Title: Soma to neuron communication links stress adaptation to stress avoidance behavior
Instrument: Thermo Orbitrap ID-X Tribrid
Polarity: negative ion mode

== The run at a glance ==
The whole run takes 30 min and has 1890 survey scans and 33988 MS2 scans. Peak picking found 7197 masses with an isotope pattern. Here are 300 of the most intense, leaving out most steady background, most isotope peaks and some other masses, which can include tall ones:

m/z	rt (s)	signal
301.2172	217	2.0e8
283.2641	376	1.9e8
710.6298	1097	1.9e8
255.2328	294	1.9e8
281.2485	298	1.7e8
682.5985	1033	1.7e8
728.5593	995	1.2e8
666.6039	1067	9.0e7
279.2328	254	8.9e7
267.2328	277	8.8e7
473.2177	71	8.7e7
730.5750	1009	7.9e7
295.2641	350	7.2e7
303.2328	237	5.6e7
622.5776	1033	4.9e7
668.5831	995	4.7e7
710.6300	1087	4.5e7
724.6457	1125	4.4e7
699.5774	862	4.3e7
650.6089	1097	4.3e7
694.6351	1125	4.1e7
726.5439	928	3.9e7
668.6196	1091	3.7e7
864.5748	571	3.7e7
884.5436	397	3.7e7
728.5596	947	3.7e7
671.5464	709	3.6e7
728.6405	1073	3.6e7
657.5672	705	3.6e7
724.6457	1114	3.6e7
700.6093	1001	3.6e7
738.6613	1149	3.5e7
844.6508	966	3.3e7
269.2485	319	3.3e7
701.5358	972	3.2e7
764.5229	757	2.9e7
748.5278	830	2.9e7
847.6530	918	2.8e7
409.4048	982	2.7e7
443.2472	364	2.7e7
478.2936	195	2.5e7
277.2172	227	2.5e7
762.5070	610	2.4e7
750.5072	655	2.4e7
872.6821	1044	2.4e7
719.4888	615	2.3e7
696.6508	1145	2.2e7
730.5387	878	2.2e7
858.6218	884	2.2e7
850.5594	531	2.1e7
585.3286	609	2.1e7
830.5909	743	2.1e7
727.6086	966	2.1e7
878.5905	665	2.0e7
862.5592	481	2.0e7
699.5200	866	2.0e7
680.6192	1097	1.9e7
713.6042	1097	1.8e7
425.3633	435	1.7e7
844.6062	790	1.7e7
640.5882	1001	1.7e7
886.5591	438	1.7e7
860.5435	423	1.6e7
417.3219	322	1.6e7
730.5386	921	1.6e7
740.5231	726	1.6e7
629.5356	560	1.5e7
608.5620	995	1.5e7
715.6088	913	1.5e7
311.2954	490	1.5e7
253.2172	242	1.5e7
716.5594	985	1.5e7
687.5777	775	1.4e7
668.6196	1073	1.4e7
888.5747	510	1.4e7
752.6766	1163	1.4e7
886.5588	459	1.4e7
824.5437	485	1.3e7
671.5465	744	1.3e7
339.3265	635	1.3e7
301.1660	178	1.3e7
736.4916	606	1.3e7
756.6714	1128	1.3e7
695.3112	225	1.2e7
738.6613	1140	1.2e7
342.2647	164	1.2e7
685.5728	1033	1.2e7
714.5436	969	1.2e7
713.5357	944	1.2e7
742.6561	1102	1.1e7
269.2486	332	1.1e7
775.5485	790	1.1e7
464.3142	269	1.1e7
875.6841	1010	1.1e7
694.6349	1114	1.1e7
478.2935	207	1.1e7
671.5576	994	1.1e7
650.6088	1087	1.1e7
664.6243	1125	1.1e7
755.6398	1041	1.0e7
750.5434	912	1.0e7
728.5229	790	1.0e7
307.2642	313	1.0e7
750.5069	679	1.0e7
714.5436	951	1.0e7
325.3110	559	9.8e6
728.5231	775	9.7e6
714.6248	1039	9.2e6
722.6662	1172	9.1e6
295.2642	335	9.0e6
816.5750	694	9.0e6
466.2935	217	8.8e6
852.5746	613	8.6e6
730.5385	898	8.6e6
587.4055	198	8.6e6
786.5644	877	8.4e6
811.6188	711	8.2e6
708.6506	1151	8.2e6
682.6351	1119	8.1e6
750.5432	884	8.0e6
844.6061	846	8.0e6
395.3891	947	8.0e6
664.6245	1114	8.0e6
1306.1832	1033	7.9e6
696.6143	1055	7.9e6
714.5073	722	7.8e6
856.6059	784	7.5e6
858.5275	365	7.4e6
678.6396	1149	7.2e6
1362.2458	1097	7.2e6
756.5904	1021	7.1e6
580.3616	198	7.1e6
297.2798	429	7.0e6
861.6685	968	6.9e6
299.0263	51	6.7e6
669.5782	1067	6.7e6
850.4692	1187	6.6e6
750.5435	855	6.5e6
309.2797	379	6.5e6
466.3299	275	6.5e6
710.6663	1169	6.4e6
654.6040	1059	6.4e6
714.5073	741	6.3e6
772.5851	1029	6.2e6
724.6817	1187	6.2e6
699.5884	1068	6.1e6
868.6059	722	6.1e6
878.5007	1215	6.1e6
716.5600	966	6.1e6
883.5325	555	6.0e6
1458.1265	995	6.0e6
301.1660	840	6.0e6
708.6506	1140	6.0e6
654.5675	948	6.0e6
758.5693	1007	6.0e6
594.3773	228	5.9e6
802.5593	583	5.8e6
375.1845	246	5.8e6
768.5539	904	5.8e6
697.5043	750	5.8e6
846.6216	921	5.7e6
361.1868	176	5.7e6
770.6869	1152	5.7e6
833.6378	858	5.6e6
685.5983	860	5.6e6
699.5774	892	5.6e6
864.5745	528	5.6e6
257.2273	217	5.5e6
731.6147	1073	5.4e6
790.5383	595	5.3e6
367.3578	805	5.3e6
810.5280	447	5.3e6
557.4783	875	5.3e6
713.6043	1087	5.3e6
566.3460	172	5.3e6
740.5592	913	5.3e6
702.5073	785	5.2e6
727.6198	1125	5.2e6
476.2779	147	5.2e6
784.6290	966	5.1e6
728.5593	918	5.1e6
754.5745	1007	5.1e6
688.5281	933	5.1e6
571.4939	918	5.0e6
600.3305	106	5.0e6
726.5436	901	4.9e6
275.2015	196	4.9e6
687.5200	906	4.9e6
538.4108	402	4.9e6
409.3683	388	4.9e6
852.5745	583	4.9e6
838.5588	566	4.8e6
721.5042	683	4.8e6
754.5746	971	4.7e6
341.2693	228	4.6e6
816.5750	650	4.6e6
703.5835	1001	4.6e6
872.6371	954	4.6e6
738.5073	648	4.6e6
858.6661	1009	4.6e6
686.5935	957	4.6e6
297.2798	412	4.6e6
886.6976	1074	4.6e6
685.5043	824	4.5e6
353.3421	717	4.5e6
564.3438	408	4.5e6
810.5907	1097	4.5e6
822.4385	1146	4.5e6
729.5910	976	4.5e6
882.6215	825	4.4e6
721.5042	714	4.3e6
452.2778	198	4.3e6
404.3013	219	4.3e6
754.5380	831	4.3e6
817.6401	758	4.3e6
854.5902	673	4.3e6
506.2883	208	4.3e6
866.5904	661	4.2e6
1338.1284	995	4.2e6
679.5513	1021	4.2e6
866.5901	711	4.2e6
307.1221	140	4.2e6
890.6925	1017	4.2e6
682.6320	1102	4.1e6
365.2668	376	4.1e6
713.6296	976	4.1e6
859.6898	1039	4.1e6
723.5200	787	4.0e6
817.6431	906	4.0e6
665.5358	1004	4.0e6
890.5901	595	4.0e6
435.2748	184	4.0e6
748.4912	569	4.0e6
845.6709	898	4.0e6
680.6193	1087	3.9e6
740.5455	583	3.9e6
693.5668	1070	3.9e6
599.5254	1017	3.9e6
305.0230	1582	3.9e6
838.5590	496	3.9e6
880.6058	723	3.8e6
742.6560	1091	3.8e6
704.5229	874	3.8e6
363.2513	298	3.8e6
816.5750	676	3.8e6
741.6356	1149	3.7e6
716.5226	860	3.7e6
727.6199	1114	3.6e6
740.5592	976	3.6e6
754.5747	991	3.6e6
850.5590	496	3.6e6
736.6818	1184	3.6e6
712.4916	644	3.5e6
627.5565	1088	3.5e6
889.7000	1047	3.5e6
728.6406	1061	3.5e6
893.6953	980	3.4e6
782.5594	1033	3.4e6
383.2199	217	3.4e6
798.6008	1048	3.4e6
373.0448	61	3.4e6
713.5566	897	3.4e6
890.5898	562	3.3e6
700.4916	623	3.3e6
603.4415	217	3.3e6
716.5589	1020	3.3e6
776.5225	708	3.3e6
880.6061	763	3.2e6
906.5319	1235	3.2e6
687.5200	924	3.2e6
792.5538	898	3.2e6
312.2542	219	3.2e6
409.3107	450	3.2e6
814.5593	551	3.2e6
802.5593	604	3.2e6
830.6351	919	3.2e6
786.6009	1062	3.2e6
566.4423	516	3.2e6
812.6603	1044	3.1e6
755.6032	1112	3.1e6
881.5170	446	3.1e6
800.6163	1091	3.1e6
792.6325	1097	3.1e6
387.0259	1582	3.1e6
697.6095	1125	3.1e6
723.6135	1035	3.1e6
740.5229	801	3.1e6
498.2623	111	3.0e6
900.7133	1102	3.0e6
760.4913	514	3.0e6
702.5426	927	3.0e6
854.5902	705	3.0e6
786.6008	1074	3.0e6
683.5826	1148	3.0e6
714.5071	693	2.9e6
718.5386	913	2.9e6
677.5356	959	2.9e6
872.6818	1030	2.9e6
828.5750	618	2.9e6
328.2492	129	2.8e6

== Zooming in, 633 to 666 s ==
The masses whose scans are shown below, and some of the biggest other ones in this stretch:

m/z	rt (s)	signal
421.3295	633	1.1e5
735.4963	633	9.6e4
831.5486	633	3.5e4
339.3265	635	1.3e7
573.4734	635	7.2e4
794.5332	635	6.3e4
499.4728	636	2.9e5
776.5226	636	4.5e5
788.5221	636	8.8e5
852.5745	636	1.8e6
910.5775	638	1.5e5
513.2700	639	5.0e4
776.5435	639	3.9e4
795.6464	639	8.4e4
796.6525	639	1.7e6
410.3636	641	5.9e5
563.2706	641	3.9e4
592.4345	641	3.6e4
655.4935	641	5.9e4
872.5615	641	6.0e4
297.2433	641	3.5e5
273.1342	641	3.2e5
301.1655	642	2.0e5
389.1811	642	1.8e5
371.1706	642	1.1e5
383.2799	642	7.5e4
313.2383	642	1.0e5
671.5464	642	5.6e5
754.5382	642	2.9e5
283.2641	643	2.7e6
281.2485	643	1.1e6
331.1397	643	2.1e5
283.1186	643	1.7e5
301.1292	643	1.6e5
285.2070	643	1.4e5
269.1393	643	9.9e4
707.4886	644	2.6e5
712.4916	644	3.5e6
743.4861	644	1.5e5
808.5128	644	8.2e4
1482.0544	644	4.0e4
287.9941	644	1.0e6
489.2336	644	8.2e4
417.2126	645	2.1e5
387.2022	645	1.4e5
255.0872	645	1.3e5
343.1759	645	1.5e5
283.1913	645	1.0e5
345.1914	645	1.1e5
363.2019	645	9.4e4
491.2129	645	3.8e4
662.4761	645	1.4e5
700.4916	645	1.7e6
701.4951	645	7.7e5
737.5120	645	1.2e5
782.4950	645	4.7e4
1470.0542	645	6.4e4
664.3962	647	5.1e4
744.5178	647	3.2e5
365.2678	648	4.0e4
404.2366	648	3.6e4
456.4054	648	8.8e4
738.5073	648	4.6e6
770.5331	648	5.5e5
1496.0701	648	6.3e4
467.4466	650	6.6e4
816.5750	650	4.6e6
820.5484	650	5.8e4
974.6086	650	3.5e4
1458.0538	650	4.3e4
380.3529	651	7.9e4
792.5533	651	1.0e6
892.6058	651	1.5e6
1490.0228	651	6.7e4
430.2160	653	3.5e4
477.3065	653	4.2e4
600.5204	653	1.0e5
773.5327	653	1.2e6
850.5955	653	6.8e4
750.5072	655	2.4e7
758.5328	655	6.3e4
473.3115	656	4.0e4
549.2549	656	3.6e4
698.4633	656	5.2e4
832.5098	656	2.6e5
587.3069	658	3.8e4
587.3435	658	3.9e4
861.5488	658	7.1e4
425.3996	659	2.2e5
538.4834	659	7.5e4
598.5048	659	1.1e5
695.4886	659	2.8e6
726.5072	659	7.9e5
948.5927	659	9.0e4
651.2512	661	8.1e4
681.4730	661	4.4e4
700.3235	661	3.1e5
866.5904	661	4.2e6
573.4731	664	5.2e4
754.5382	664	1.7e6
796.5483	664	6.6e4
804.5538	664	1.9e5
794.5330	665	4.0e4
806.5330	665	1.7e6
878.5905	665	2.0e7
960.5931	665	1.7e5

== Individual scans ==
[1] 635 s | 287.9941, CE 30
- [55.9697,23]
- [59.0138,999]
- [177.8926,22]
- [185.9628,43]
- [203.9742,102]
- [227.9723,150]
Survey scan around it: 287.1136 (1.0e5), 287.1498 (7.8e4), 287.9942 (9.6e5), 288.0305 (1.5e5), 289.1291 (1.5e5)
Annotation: Precursor loses C2H4O2 to 227.9723. Ranked ion formulas (unconfirmed): C6H11NO8PS- 0.10.

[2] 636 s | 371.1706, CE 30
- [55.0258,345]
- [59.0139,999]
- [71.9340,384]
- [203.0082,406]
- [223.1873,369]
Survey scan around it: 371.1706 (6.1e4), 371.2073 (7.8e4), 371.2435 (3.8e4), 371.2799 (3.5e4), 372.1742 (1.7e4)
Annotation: Composition C18H27O8-; not identified further. A better scan would help confirm this. Some main peaks are unassigned, so the spectrum may be mixed. The spectrum may be mixed.

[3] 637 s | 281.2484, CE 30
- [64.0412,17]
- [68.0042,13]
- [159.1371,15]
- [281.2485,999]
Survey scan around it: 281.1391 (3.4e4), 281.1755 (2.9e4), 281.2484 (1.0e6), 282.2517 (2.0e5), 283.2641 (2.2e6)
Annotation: Composition C18H33O2-; not identified further. A better scan would help confirm this.

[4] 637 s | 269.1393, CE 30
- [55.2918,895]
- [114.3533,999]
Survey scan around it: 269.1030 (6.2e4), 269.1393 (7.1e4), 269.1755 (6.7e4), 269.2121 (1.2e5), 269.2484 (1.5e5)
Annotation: Composition C14H21O5-; not identified further. A better scan would help confirm this. The spectrum may be mixed.

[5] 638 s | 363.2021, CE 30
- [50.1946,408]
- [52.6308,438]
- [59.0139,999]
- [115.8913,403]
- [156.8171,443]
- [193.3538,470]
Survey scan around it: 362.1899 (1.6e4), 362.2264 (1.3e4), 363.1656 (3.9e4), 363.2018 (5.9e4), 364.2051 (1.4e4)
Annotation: Ion formula probably C17H31O8-. Some main peaks are unassigned, so the spectrum may be mixed.

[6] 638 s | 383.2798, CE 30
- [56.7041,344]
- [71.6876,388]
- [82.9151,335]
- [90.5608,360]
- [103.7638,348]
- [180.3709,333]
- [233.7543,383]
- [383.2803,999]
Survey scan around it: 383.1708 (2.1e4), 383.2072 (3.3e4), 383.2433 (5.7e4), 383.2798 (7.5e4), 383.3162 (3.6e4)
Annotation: Ion formula probably C22H39O5-. A better scan would help confirm this. Some main peaks are unassigned, so the spectrum may be mixed. The spectrum may be mixed.

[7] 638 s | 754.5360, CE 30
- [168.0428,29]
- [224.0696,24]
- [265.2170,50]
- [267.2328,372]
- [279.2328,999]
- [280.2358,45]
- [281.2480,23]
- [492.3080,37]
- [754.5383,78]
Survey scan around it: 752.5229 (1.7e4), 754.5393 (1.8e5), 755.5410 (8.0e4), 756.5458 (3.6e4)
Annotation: Ion C42H77NO8P-, likely [M-H]- of C42H78NO8P; structure open.
Fragment ions: m/z 265.2170 C17H29O2-; m/z 267.2328 C17H31O2-; m/z 279.2328 C18H31O2-; m/z 754.5383 C42H77NO8P- (precursor)

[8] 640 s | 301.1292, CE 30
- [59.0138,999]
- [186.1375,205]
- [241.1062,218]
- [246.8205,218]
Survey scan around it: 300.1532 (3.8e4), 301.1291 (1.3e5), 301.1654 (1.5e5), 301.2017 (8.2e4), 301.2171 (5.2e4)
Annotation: Ion formula probably C14H21O7-. The spectrum may be mixed.
Fragment ions: m/z 59.0138 C2H3O2-

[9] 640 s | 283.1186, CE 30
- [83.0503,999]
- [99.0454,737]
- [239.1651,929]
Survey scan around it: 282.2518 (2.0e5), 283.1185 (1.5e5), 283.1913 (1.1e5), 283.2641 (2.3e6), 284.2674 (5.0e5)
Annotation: Ion formula probably C14H19O6-. A better scan would help confirm this. The spectrum may be mixed.
Fragment ions: m/z 83.0503 C5H7O-; m/z 99.0454 C5H7O2-

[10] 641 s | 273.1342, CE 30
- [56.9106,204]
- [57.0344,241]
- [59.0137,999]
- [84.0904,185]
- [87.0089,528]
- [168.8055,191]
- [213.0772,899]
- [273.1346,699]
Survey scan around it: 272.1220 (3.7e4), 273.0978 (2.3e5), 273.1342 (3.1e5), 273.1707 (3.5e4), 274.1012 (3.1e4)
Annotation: Composition C13H21O6-; not identified further.
Fragment ions: m/z 57.0344 C3H5O-; m/z 59.0137 C2H3O2-; m/z 87.0089 C3H3O3-; m/z 213.0772 C10H13O5-; m/z 273.1346 C13H21O6- (precursor)

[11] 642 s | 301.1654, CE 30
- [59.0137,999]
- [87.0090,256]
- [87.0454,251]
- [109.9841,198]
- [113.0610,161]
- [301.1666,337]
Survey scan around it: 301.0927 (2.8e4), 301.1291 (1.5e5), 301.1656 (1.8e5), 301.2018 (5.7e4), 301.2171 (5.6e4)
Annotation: Composition C15H25O6-; not identified further.
Fragment ions: m/z 59.0137 C2H3O2-; m/z 87.0090 C3H3O3-; m/z 87.0454 C4H7O2-; m/z 113.0610 C6H9O2-; m/z 301.1666 C15H25O6- (precursor)

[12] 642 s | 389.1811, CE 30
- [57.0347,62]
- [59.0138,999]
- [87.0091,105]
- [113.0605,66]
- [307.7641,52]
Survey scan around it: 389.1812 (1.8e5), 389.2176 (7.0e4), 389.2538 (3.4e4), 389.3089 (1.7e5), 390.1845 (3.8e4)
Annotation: Composition C18H29O9-; not identified further.
Fragment ions: m/z 57.0347 C3H5O-; m/z 59.0138 C2H3O2-; m/z 87.0091 C3H3O3-; m/z 113.0605 C6H9O2-

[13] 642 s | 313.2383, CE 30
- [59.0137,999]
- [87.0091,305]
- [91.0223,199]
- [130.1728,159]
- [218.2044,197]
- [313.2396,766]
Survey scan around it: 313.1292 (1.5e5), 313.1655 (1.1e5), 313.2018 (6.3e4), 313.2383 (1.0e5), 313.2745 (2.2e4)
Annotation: Composition C18H33O4-; not identified further.
Fragment ions: m/z 59.0137 C2H3O2-; m/z 87.0091 C3H3O3-; m/z 218.2044 C16H26-•; m/z 313.2396 C18H33O4- (precursor)

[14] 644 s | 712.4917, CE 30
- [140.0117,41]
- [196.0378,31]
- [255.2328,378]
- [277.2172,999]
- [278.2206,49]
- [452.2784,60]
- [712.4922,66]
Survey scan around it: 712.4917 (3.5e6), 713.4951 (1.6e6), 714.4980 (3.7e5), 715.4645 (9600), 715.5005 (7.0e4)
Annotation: phosphatidylethanolamine; PE 16:0_18:3; C39H72NO8P; [M-H]-. Double-bond positions are not determined.
Fragment ions: m/z 140.0117 C2H7NO4P-; m/z 255.2328 C16H31O2-; m/z 277.2172 C18H29O2-; m/z 452.2784 C21H43NO7P-; m/z 712.4922 C39H71NO8P- (precursor)

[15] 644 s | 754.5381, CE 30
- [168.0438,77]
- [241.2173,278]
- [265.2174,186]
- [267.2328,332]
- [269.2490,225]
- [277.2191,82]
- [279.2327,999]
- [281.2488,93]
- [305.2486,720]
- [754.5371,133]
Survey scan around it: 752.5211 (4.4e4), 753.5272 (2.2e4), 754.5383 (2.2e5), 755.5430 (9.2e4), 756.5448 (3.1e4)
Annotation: Ion C42H77NO8P-, likely [M-H]- of C42H78NO8P; structure open.
Fragment ions: m/z 168.0438 C4H11NO4P-; m/z 241.2173 C15H29O2-; m/z 265.2174 C17H29O2-; m/z 267.2328 C17H31O2-; m/z 269.2490 C17H33O2-; m/z 279.2327 C18H31O2-; m/z 281.2488 C18H33O2-; m/z 305.2486 C20H33O2-; m/z 754.5371 C42H77NO8P- (precursor)

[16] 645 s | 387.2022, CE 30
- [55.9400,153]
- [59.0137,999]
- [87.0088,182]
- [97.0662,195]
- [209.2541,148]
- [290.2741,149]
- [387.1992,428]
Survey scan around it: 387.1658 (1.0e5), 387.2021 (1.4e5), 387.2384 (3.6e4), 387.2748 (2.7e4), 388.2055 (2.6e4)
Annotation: Composition C19H31O8-; not identified further.
Fragment ions: m/z 59.0137 C2H3O2-; m/z 87.0088 C3H3O3-; m/z 97.0662 C6H9O-; m/z 387.1992 C19H31O8- (precursor)

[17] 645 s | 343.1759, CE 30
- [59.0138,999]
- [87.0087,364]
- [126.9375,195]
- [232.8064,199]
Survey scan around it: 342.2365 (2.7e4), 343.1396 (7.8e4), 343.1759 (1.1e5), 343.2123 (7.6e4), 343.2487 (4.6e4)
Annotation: Composition C17H27O7-; not identified further.
Fragment ions: m/z 59.0138 C2H3O2-; m/z 87.0087 C3H3O3-

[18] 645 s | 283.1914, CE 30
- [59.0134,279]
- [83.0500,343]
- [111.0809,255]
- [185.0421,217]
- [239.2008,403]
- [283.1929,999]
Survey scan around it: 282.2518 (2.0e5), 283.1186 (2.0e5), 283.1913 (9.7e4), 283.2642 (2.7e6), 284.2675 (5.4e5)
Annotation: Ion C16H27O4-, likely [M-H]- of C16H28O4; structure open.
Structure candidates for C16H28O4 [M-H]-, most likely first: 10-Hexyl-11,12-dioxatricyclo[7.2.1.01,6]dodecane-2,3-diol, CCCCCCC1OC23OC1CCC2CCC(O)C3O: 0.29; something else: 0.71
Fragment ions: m/z 59.0134 C2H3O2-; m/z 83.0500 C5H7O-; m/z 111.0809 C7H11O-; m/z 239.2008 C15H27O2-; m/z 283.1929 C16H27O4- (precursor)

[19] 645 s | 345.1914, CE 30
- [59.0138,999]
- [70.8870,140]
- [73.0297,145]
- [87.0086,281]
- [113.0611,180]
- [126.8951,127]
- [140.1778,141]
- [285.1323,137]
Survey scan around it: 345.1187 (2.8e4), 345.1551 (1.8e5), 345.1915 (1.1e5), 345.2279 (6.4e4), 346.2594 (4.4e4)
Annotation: Composition C17H29O7-; not identified further.
Fragment ions: m/z 59.0138 C2H3O2-; m/z 73.0297 C3H5O2-; m/z 87.0086 C3H3O3-; m/z 113.0611 C6H9O2-

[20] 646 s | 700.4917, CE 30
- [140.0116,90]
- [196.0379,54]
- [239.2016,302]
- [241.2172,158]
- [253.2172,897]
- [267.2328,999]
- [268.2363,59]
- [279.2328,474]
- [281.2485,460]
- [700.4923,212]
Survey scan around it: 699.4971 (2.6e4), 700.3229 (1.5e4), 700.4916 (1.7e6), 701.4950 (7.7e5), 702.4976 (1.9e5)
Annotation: PE 33:2, C38H72NO8P, [M-H]-; phosphatidylethanolamine by its class-specific fragments.
Fragment ions: m/z 140.0116 C2H7NO4P-; m/z 196.0379 C5H11NO5P-; m/z 239.2016 C15H27O2-; m/z 241.2172 C15H29O2-; m/z 253.2172 C16H29O2-; m/z 267.2328 C17H31O2-; m/z 279.2328 C18H31O2-; m/z 281.2485 C18H33O2-; m/z 700.4923 C38H71NO8P- (precursor)

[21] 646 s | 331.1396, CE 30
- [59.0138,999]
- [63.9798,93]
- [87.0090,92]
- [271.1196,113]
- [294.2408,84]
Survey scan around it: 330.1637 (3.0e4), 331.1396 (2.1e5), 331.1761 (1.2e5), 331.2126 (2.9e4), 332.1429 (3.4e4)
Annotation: Composition C15H23O8-; not identified further.
Fragment ions: m/z 59.0138 C2H3O2-; m/z 87.0090 C3H3O3-; m/z 271.1196 C13H19O6-

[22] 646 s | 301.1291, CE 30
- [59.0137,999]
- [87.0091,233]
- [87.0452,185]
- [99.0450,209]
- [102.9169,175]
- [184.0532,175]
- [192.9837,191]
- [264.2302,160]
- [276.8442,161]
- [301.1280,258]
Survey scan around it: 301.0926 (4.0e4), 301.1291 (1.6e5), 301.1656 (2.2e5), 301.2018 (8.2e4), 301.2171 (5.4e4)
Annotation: Composition C14H21O7-; not identified further.
Fragment ions: m/z 59.0137 C2H3O2-; m/z 87.0091 C3H3O3-; m/z 87.0452 C4H7O2-; m/z 99.0450 C5H7O2-; m/z 184.0532 C12H8O2-•; m/z 301.1280 C14H21O7- (precursor)

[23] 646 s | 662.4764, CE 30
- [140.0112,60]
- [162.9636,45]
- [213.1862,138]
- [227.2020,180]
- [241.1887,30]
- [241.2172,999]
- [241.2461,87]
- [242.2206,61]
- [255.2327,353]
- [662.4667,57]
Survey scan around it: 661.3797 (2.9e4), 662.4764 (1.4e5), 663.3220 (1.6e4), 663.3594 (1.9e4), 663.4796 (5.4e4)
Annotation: Fragments are those of a phosphatidylethanolamine. Mass fits PE 15:0_15:0, C35H70NO8P, as [M-H]-.
Fragment ions: m/z 140.0112 C2H7NO4P-; m/z 213.1862 C13H25O2-; m/z 227.2020 C14H27O2-; m/z 241.2172 C15H29O2-; m/z 255.2327 C16H31O2-

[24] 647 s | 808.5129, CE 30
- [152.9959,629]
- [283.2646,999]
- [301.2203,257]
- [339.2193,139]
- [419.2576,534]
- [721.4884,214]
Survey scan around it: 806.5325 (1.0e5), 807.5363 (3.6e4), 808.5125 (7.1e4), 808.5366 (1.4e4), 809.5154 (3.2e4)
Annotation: Composition C44H75NO10P-; not identified further. Class: Glycerophospholipids.
Fragment ions: m/z 152.9959 C3H6O5P-; m/z 283.2646 C18H35O2-; m/z 339.2193 C22H29NO2-•; m/z 419.2576 C21H40O6P-

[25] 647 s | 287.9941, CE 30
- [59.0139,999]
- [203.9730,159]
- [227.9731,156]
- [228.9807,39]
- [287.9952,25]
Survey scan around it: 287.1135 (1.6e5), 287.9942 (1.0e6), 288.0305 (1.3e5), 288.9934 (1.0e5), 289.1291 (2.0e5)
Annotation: Precursor loses C2H4O2 to 227.9731. Ranked ion formulas (unconfirmed): C8H8N3O5P2- 0.67; C6H11NO8PS- 0.18. The first would be C8H9N3O5P2 as [M-H]-. If C8H8N3O5P2-: fragment formulas: 227.9731 C6H4N3O3P2-, 203.9730 C4H4N3O3P2-, 59.0139 C2H3O2-.

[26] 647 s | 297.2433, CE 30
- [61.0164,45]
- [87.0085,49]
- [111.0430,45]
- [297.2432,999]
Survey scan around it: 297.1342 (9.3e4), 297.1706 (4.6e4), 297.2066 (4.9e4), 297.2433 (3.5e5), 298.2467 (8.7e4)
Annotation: Ion formula probably C18H33O3-. A better scan would help confirm this.

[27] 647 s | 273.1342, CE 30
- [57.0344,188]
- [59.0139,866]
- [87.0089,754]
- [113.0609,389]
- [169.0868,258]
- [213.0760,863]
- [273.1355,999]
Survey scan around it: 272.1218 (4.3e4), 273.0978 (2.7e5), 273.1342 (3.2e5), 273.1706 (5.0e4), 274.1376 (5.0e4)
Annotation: Composition C13H21O6-; not identified further.
Fragment ions: m/z 57.0344 C3H5O-; m/z 59.0139 C2H3O2-; m/z 87.0089 C3H3O3-; m/z 113.0609 C6H9O2-; m/z 169.0868 C9H13O3-; m/z 213.0760 C10H13O5-; m/z 273.1355 C13H21O6- (precursor)

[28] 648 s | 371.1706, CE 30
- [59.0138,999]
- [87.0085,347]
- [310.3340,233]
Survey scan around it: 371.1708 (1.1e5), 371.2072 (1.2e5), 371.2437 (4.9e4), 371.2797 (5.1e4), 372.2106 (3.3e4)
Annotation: Composition C18H27O8-; not identified further.
Fragment ions: m/z 59.0138 C2H3O2-; m/z 87.0085 C3H3O3-

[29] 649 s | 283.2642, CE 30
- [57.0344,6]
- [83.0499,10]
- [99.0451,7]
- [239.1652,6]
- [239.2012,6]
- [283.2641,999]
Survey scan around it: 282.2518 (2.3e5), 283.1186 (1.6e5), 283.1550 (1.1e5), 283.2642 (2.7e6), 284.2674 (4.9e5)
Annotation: Ion C18H35O2-, likely [M-H]- of C18H36O2; structure open. Class: Fatty Acyls.
Fragment ions: m/z 57.0344 C3H5O-; m/z 83.0499 C5H7O-; m/z 99.0451 C5H7O2-; m/z 239.2012 C15H27O2-; m/z 283.2641 C18H35O2- (precursor)

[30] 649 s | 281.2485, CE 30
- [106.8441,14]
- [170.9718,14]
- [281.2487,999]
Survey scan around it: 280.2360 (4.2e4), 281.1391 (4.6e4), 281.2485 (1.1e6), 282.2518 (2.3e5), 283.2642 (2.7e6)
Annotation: Ion formula probably C18H33O2-. A better scan would help confirm this.

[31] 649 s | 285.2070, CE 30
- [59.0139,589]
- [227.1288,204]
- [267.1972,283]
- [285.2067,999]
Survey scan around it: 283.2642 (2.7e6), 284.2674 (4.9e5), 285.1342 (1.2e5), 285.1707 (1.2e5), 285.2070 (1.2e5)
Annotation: Composition C16H29O4-; not identified further.
Fragment ions: m/z 59.0139 C2H3O2-; m/z 227.1288 C12H19O4-; m/z 267.1972 C16H27O3-; m/z 285.2067 C16H29O4- (precursor)

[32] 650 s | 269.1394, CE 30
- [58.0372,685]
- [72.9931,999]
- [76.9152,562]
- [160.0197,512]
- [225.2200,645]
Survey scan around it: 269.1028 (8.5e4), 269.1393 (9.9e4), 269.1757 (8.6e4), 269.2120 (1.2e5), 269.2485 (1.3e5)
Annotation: Ion formula probably C14H21O5-. A better scan would help confirm this. The spectrum may be mixed.

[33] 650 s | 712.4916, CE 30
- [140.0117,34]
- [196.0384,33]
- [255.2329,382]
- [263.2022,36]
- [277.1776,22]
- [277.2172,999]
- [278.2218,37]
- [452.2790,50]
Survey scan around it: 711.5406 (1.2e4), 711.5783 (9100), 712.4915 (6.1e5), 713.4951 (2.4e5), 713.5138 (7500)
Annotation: phosphatidylethanolamine; PE 16:0_18:3; C39H72NO8P; [M-H]-.
Fragment ions: m/z 255.2329 C16H31O2-; m/z 277.2172 C18H29O2-; m/z 452.2790 C21H43NO7P-

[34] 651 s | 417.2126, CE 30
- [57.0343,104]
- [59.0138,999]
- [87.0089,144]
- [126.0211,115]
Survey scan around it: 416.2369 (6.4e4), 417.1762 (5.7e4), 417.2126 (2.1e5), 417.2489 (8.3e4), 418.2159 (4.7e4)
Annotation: Composition C20H33O9-; not identified further.
Fragment ions: m/z 57.0343 C3H5O-; m/z 59.0138 C2H3O2-; m/z 87.0089 C3H3O3-

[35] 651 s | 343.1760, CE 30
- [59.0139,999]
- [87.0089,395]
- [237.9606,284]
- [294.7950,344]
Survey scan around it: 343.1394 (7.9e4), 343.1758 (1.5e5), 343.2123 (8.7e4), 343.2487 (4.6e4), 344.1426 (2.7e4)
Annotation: Composition C17H27O7-; not identified further.
Fragment ions: m/z 59.0139 C2H3O2-; m/z 87.0089 C3H3O3-

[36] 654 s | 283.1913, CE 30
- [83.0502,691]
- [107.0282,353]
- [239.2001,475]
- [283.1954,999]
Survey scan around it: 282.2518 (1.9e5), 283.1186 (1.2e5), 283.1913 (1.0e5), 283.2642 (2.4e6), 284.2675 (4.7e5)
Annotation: Composition C16H27O4-; not identified further. The spectrum may be mixed.

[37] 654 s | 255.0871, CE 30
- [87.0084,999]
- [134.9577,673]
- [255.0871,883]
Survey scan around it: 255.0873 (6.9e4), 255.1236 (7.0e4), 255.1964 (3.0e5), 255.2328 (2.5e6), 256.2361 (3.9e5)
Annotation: Ion formula probably C12H15O6-. A better scan would help confirm this. The spectrum may be mixed.
Fragment ions: m/z 87.0084 C3H3O3-; m/z 255.0871 C12H15O6- (precursor)

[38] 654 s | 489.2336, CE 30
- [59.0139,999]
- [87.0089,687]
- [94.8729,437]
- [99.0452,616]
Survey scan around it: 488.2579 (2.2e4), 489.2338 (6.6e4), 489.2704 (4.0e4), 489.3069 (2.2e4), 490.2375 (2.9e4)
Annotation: Ion formula probably C23H37O11-. This ion alone may not settle the call. The spectrum may be mixed.
Fragment ions: m/z 59.0139 C2H3O2-; m/z 87.0089 C3H3O3-; m/z 99.0452 C5H7O2-

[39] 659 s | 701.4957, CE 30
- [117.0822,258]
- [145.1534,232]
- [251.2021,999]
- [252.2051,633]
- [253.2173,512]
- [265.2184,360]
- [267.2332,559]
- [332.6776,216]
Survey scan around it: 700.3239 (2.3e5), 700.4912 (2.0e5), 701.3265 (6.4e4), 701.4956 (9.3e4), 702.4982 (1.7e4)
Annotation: Ion formula probably C38H71NO8P-.

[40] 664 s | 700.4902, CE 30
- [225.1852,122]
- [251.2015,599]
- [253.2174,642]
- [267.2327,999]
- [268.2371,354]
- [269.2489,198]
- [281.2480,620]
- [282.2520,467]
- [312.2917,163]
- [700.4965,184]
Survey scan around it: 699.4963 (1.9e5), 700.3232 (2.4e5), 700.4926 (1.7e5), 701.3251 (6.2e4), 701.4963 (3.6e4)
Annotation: Ion C38H71NO8P-, likely [M-H]- of C38H72NO8P; structure open.
Fragment ions: m/z 225.1852 C14H25O2-; m/z 251.2015 C16H27O2-; m/z 253.2174 C16H29O2-; m/z 267.2327 C17H31O2-; m/z 269.2489 C17H33O2-; m/z 281.2480 C18H33O2-; m/z 312.2917 C19H38NO2-; m/z 700.4965 C38H71NO8P- (precursor)

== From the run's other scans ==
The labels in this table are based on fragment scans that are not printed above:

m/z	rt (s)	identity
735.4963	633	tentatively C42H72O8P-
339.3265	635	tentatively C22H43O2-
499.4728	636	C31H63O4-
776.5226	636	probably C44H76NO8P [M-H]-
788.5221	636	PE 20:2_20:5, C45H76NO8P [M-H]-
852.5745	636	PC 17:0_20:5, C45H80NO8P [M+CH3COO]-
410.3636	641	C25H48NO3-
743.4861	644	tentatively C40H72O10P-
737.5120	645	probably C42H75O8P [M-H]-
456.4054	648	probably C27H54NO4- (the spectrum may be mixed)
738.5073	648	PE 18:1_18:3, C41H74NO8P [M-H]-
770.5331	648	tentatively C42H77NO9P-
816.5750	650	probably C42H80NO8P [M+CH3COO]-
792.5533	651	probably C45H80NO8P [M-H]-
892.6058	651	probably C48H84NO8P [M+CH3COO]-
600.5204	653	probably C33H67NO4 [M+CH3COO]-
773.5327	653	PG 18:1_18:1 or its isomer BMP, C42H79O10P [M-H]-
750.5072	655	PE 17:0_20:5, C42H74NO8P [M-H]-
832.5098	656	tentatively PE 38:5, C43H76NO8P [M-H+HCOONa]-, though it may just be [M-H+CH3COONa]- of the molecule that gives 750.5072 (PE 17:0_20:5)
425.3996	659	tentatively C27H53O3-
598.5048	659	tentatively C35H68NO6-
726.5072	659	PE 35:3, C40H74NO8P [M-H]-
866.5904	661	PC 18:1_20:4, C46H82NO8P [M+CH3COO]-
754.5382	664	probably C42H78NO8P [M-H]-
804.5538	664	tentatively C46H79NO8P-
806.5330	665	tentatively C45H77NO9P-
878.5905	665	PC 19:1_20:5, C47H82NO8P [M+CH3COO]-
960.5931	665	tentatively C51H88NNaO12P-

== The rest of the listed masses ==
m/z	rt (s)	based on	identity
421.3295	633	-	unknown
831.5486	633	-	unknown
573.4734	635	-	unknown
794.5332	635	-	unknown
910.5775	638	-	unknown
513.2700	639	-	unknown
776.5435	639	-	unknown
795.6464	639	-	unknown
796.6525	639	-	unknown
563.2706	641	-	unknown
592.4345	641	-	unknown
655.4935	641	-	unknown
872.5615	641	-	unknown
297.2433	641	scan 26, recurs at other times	tentatively C18H33O3- (perhaps background, or a peak's tail)
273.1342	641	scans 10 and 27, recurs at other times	C13H21O6- (perhaps background, or a peak's tail)
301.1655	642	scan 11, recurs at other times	C15H25O6- (perhaps background, or a peak's tail)
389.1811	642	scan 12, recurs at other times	C18H29O9- (perhaps background, or a peak's tail)
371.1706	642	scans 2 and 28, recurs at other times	probably C18H27O8- (the spectrum may be mixed) (perhaps background, or a peak's tail)
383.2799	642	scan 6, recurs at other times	tentatively C22H39O5- (the spectrum may be mixed) (perhaps background, or a peak's tail)
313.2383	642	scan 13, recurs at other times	C18H33O4- (perhaps background, or a peak's tail)
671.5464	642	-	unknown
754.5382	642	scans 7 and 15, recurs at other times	probably C42H78NO8P [M-H]- (perhaps background, or a peak's tail)
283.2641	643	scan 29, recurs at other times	probably C18H36O2 [M-H]- (perhaps background, or a peak's tail)
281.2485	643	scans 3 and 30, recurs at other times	probably C18H33O2- (perhaps background, or a peak's tail)
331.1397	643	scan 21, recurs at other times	C15H23O8- (perhaps background, or a peak's tail)
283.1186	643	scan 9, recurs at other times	tentatively C14H19O6- (the spectrum may be mixed) (perhaps background, or a peak's tail)
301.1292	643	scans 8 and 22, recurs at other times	tentatively C14H21O7- (the spectrum may be mixed) (perhaps background, or a peak's tail)
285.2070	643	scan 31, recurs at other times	C16H29O4- (perhaps background, or a peak's tail)
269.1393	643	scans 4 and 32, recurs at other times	probably C14H21O5- (the spectrum may be mixed) (perhaps background, or a peak's tail)
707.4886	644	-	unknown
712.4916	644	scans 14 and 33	PE 16:0_18:3, C39H72NO8P [M-H]-
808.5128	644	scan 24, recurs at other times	C44H75NO10P- (perhaps background, or a peak's tail)
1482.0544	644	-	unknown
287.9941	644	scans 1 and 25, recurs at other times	unknown (perhaps background, or a peak's tail)
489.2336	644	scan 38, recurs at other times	tentatively C23H37O11- (the spectrum may be mixed) (perhaps background, or a peak's tail)
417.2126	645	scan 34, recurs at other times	C20H33O9- (perhaps background, or a peak's tail)
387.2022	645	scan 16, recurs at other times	C19H31O8- (perhaps background, or a peak's tail)
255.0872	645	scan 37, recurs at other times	tentatively C12H15O6- (the spectrum may be mixed) (perhaps background, or a peak's tail)
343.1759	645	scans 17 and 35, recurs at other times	C17H27O7- (perhaps background, or a peak's tail)
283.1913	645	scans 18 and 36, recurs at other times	probably C16H28O4 [M-H]- (perhaps background, or a peak's tail)
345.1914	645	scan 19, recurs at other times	C17H29O7- (perhaps background, or a peak's tail)
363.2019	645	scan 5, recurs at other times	tentatively C17H31O8- (the spectrum may be mixed) (perhaps background, or a peak's tail)
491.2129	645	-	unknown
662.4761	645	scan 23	PE 15:0_15:0, C35H70NO8P [M-H]-
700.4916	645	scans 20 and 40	PE 33:2, C38H72NO8P [M-H]-
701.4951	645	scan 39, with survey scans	probably an isotope peak of 700.4916
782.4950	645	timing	probably [M-H+CH3COONa]- of the molecule that gives 700.4916 (PE 33:2)
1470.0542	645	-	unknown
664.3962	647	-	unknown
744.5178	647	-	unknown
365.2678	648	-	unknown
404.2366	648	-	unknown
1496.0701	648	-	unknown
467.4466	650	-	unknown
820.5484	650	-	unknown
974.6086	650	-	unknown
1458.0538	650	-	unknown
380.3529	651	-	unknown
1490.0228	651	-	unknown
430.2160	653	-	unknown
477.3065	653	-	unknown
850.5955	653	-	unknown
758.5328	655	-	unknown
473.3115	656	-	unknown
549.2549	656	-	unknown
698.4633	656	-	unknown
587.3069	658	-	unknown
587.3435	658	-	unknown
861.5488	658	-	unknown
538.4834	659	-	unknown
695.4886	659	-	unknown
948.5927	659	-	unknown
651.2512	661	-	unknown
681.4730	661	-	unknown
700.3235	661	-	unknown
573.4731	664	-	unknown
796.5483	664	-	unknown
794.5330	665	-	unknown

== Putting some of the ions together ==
- At 645 s, 2 masses probably come from one molecule, PE 33:2 (C38H72NO8P): 700.4916 [M-H]- and 782.4950 [M-H+CH3COONa]-.